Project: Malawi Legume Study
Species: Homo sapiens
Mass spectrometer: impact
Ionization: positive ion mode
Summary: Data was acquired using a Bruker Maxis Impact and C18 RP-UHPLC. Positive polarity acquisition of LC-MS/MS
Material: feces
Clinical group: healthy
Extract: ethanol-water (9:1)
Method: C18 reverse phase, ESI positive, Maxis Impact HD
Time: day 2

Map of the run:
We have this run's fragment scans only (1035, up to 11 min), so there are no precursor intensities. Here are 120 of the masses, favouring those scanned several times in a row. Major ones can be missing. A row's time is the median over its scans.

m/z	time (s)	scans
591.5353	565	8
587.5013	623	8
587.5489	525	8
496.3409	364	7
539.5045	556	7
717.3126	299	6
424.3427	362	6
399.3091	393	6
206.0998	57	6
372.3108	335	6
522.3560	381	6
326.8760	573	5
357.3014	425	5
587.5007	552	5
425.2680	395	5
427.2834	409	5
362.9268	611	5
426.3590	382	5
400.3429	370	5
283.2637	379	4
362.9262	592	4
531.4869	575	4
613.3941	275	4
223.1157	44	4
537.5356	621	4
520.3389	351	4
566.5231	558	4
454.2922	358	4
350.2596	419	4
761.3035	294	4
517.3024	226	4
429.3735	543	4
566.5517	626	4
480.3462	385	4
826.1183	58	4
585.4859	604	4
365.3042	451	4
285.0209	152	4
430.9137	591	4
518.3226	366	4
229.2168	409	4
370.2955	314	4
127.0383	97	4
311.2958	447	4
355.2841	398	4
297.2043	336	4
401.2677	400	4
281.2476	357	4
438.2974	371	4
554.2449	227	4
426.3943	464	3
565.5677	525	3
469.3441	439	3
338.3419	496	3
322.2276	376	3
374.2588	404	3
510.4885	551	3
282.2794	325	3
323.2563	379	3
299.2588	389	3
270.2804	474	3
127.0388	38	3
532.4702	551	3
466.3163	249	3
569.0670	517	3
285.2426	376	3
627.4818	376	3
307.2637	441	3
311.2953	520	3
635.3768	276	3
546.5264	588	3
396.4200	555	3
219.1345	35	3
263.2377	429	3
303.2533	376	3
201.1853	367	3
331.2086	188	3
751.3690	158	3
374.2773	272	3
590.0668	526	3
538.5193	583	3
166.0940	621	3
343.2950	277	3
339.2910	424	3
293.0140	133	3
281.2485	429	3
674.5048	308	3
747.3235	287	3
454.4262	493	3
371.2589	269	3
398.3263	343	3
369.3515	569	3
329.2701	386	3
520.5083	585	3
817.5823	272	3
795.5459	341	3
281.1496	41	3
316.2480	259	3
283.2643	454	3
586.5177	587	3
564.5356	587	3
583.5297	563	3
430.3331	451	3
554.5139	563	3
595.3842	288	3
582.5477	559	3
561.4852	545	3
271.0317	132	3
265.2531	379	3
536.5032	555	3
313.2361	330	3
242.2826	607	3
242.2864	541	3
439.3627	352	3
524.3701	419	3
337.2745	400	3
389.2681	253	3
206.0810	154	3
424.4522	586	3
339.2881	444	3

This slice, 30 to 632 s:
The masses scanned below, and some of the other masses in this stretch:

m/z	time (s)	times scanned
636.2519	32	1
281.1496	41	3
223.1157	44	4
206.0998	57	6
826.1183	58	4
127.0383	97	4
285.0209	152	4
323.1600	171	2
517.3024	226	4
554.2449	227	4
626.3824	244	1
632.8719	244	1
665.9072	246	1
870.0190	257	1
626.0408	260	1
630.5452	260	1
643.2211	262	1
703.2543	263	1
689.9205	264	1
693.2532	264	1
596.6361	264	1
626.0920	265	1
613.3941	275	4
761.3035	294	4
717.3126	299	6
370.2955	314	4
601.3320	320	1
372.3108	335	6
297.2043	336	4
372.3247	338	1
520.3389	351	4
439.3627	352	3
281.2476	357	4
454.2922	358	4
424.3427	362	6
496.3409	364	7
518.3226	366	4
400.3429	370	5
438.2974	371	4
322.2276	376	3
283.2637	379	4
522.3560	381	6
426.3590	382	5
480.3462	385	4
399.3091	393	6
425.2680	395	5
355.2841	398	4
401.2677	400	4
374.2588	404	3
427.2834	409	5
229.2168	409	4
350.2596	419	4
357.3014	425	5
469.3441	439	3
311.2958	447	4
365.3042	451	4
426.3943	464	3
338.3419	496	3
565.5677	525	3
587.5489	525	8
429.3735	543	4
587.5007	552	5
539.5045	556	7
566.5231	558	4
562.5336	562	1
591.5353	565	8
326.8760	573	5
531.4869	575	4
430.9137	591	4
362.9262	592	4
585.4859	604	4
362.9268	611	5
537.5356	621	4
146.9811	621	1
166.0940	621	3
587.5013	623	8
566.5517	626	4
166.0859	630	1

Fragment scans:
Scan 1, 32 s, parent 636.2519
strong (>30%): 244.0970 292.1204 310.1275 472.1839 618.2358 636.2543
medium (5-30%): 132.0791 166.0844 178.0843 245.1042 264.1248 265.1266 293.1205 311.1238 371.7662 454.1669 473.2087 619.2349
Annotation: C27H42NO16+; most likely C27H41NO16 as [M+H]+. No structure assigned.
Annotated peaks:
- 636.2543: precursor
- 618.2358: C27H40NO15+ (loss of H2O)
- 454.1669: C18H30O13+•
- 310.1275: C15H20NO6+
- 293.1205: C22H15N+•
- 265.1266: C11H21O7+
- 244.0970: C14H14NO3+

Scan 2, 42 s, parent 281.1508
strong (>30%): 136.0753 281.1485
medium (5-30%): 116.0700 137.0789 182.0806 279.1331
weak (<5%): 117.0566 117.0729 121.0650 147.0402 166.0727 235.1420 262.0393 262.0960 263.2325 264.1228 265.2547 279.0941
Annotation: C14H21N2O4+; most likely C14H20N2O4 as [M+H]+. No structure assigned.
Ranked candidates for C14H20N2O4 [M+H]+:
- Tyrosyl-Valine, CC(C)C(NC(=O)C(N)Cc1ccc(O)cc1)C(=O)O 0.11
- CCCC(NC(=O)C(N)Cc1ccc(O)cc1)C(=O)O (in silico) 0.05
- not listed 0.84
Annotated peaks:
- 281.1485: precursor
- 264.1228: C14H18NO4+ (loss of NH3)
- 182.0806: C9H12NO3+ (loss of C5H9NO)
- 136.0753: C8H10NO+
- 116.0700: C5H10NO2+

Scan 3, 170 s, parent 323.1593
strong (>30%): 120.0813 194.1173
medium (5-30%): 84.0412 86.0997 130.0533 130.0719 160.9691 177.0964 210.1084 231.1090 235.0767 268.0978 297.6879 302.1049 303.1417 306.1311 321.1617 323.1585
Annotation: C16H23N2O5+; most likely C16H22N2O5 as [M+H]+. No structure assigned.
Ranked candidates for C16H22N2O5 [M+H]+:
- CCOC(=O)C(Cc1ccccc1)NC(=O)CCC(N)C(=O)O (in silico) 0.11
- not listed 0.89
Annotated peaks:
- 323.1585: precursor
- 306.1311: C16H20NO5+ (loss of NH3)
- 194.1173: C11H16NO2+
- 120.0813: C8H10N+

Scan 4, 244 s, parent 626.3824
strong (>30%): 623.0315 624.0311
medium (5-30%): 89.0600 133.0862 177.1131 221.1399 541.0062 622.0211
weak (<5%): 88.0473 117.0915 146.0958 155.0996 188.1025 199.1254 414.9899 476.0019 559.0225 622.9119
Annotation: By mass alone: 133.0862 C6H13O3+, 89.0600 C4H9O2+.

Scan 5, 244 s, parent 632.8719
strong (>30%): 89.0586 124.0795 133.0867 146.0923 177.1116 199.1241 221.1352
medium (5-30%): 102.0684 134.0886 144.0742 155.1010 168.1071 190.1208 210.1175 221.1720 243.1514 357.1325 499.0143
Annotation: By mass alone: 133.0867 C6H13O3+, 89.0586 C4H9O2+.

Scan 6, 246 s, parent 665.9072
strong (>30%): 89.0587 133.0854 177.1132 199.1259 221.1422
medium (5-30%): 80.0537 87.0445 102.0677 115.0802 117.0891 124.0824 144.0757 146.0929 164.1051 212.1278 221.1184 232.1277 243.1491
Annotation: By mass alone: 144.0757 C5H10N3O2+, 89.0587 C4H9O2+, 87.0445 C4H7O2+.

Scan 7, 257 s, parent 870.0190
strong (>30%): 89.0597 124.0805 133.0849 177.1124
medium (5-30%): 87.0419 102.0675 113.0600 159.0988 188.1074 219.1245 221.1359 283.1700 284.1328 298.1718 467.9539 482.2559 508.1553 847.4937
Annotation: By mass alone: 113.0600 C6H9O2+, 89.0597 C4H9O2+.

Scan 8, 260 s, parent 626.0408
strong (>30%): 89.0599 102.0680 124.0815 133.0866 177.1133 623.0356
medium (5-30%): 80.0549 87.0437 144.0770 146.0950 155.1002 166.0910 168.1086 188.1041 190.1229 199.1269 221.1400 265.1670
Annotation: By mass alone: 133.0866 C6H13O3+, 89.0599 C4H9O2+, 87.0437 C4H7O2+.

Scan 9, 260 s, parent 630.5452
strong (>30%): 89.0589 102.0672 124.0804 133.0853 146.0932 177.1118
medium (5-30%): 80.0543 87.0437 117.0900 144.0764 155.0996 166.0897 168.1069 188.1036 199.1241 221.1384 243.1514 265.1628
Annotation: By mass alone: 89.0589 C4H9O2+, 87.0437 C4H7O2+.

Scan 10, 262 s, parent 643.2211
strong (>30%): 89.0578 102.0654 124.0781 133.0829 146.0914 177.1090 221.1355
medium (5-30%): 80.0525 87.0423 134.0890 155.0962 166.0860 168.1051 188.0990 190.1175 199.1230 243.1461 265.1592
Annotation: By mass alone: 146.0914 C5H12N3O2+, 102.0654 C3H8N3O+.

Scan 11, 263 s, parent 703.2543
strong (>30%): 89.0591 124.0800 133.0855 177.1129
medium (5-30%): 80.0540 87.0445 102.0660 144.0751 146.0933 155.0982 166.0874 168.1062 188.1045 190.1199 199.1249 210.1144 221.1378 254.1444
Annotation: C32H37F2N6O10+ fits the precursor's mass; [M+H]+ of C32H36F2N6O10. Structure not assigned.
Annotated peaks:
- 221.1378: C10H21O5+
- 166.0874: C6H13FNO3+
- 133.0855: C6H13O3+
- 102.0660: C3H8N3O+
- 89.0591: C4H9O2+
- 87.0445: C4H7O2+

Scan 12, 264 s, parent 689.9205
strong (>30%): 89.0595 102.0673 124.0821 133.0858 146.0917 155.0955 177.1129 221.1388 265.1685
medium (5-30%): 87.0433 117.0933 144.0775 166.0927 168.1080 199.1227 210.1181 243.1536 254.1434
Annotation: By mass alone: 146.0917 C5H12N3O2+, 89.0595 C4H9O2+, 87.0433 C4H7O2+.

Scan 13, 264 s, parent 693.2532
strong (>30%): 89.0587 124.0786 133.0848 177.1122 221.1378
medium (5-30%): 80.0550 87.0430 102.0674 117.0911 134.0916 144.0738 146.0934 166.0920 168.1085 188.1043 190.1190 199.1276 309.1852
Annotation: By mass alone: 89.0587 C4H9O2+, 87.0430 C4H7O2+.

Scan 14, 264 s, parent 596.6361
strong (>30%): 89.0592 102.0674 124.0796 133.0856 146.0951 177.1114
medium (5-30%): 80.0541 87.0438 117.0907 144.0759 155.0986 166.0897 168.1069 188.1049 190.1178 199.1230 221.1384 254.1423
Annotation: By mass alone: 144.0759 C5H10N3O2+, 89.0592 C4H9O2+, 87.0438 C4H7O2+.

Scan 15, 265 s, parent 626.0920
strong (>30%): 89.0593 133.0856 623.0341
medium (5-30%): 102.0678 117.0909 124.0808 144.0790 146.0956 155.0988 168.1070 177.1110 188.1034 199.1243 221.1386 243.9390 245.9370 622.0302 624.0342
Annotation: By mass alone: 146.0956 C10H12N+, 89.0593 C4H9O2+.

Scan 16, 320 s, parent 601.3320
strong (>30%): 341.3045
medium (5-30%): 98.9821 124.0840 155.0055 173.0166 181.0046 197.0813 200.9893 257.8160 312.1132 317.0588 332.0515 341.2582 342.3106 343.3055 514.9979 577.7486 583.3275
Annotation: Likely the lipid LPI 18:0 (C27H53O12P, [M+H]+).
Annotated peaks:
- 341.3045: C21H41O3+
- 197.0813: C10H13O4+
- 181.0046: C8H6O3P+

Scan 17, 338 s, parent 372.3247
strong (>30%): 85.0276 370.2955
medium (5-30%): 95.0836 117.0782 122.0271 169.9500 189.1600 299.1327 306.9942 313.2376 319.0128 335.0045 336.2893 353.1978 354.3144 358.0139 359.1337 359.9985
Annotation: Mass differences fit H2O to 354.3144. By mass alone: 85.0276 C4H5O2+.

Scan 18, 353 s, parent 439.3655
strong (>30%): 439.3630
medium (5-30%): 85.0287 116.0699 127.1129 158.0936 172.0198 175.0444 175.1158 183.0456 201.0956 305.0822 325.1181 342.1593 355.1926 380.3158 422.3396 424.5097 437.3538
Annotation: Likely the lipid FA 18:1 amide of arginine (C24H46N4O3, [M+H]+).

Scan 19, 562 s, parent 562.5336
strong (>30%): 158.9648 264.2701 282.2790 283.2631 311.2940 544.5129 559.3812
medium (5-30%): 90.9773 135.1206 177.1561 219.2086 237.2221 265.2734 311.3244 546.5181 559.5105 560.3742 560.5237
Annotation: Unknown.

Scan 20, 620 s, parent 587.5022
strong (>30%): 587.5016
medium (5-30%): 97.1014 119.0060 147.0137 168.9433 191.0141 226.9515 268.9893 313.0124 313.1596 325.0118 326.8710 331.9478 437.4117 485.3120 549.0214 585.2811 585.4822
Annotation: Tentative composition C36H68NaO4+. Another ion of the same compound would help confirm this.

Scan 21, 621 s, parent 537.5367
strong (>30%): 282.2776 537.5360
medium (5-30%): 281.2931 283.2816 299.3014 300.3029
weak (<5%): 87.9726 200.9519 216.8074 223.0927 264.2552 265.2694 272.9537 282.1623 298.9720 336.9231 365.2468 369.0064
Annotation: C34H69N2O2+; most likely C34H68N2O2 as [M+H]+. No structure assigned. This scan alone may not settle the call.
Ranked candidates for C34H68N2O2 [M+H]+:
- N-[2-(hexadecanoylamino)ethyl]hexadecanamide, CCCCCCCCCCCCCCCC(=O)NCCNC(=O)CCCCCCCCCCCCCCC 0.18
- 2-hexyl-N-[2-(2-hexyldecanoylamino)ethyl]decanamide, CCCCCCCCC(CCCCCC)C(=O)NCCNC(=O)C(CCCCCC)CCCCCCCC 0.04
- not listed 0.78
Annotated peaks:
- 537.5360: precursor
- 282.2776: C18H36NO+
- 281.2931: C18H37N2+

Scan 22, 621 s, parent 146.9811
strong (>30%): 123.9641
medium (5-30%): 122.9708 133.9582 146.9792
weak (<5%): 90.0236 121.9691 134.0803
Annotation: Reads as inorganic or metal-containing ion.

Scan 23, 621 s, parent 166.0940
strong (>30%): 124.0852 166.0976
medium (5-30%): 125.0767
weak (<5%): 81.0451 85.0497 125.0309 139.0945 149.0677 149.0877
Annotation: Candidate ion formulas, none certain: C6H13N3NaO+, score 0.10.

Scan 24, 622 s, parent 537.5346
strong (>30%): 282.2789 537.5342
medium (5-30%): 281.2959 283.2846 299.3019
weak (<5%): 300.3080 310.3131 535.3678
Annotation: Tentatively N-[2-(hexadecanoylamino)ethyl]hexadecanamide, CCCCCCCCCCCCCCCC(=O)NCCNC(=O)CCCCCCCCCCCCCCC or a related isomer (C34H68N2O2, [M+H]+). Class: Fatty Acyls. This scan alone may not settle the call.
Annotated peaks:
- 537.5342: precursor
- 282.2789: C18H36NO+
- 281.2959: C18H37N2+

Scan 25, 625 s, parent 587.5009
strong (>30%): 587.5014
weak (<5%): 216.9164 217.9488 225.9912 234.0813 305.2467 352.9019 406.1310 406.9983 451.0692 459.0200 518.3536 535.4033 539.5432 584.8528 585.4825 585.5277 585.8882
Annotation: Tentative composition C36H68NaO4+. Another ion of the same compound would help confirm this.

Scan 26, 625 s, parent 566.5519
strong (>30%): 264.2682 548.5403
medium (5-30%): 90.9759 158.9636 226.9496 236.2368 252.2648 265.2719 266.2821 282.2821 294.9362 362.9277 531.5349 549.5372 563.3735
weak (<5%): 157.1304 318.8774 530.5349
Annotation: C36H72NO3+; most likely C36H71NO3 as [M+H]+. No structure assigned. Class: Sphingolipids.
Annotated peaks:
- 548.5403: C36H70NO2+ (loss of H2O)
- 266.2821: C18H36N+
- 264.2682: C18H34N+
- 236.2368: C16H30N+

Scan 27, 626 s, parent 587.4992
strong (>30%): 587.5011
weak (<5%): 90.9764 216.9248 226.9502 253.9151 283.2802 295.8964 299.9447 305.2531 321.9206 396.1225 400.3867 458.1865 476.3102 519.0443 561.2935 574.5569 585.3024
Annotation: Tentative composition C36H68NaO4+. Another ion of the same compound would help confirm this.

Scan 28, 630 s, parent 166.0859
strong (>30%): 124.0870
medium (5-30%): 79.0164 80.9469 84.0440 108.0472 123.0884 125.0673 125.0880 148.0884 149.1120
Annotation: C9H12NO2+; most likely C9H11NO2 as [M+H]+. No structure assigned. This scan alone may not settle the call.
Ranked candidates for C9H11NO2 [M+H]+:
- Methacetin, COc1ccc(NC(C)=O)cc1 0.33
- Phenylalanine, NC(Cc1ccccc1)C(=O)O 0.03
- not listed 0.64
Annotated peaks:
- 84.0440: C4H6NO+ (loss of C5H6O)

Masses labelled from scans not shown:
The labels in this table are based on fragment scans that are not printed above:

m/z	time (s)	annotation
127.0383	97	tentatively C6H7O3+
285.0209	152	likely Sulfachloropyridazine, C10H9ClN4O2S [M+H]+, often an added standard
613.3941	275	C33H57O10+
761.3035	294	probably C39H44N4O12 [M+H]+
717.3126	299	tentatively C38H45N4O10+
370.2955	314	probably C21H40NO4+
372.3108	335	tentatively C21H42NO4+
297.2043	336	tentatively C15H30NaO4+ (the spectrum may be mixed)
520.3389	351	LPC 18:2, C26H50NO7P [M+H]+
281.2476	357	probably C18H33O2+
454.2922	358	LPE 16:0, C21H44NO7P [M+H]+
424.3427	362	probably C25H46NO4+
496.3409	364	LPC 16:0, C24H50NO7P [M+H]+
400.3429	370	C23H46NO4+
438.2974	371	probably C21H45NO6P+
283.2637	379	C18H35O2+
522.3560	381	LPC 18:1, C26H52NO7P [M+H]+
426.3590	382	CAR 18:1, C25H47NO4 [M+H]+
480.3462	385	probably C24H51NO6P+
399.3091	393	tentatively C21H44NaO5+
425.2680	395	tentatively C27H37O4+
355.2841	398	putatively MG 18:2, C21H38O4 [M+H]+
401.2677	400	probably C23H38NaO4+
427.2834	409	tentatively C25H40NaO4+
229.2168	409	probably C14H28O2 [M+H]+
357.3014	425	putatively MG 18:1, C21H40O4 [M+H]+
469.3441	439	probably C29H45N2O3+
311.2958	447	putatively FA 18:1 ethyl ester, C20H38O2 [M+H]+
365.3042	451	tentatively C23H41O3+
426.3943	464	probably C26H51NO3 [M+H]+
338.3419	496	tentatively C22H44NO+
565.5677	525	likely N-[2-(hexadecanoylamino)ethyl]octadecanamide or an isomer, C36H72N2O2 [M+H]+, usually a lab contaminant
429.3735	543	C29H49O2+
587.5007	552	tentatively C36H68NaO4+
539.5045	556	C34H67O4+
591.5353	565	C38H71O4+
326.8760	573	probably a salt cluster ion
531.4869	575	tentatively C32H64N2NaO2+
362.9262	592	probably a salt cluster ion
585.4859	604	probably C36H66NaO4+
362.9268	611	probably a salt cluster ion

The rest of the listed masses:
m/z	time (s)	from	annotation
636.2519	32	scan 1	probably C27H41NO16 [M+H]+
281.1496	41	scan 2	probably C14H20N2O4 [M+H]+
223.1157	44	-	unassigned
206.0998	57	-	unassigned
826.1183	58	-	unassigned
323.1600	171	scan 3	probably C16H22N2O5 [M+H]+
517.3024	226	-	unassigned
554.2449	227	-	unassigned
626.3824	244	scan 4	unassigned
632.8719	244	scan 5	unassigned
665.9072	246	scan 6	unassigned
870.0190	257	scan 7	unassigned
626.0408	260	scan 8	unassigned
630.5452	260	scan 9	unassigned
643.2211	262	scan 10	unassigned
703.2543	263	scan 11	probably C32H36F2N6O10 [M+H]+
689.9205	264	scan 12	unassigned
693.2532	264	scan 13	unassigned
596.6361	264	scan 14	unassigned
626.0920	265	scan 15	unassigned
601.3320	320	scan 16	likely LPI 18:0, C27H53O12P [M+H]+
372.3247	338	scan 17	unassigned
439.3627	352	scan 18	likely FA 18:1 amide of arginine, C24H46N4O3 [M+H]+
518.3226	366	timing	probably [M+Na]+ of the molecule that gives 496.3409 (LPC 16:0)
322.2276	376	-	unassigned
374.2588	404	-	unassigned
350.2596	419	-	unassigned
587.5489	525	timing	probably [M+Na]+ of the molecule that gives 565.5677 (likely N-[2-(hexadecanoylamino)ethyl]octadecanamide or an isomer), usually a lab contaminant
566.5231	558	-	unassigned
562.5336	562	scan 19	unassigned
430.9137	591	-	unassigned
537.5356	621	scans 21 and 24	tentatively N-[2-(hexadecanoylamino)ethyl]hexadecanamide or an isomer, C34H68N2O2 [M+H]+, usually a lab contaminant
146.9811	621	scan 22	probably an inorganic or metal-containing ion
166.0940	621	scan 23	unassigned
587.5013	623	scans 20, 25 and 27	tentatively C36H68NaO4+
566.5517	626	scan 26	probably C36H71NO3 [M+H]+
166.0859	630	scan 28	probably C9H11NO2 [M+H]+

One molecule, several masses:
- At 364 s, 2 masses probably come from one molecule, LPC 16:0 (C24H50NO7P): 496.3409 [M+H]+ and 518.3226 [M+Na]+.
- At 525 s, 2 masses probably come from one molecule, likely N-[2-(hexadecanoylamino)ethyl]octadecanamide or an isomer (C36H72N2O2), usually a lab contaminant: 565.5677 [M+H]+ and 587.5489 [M+Na]+.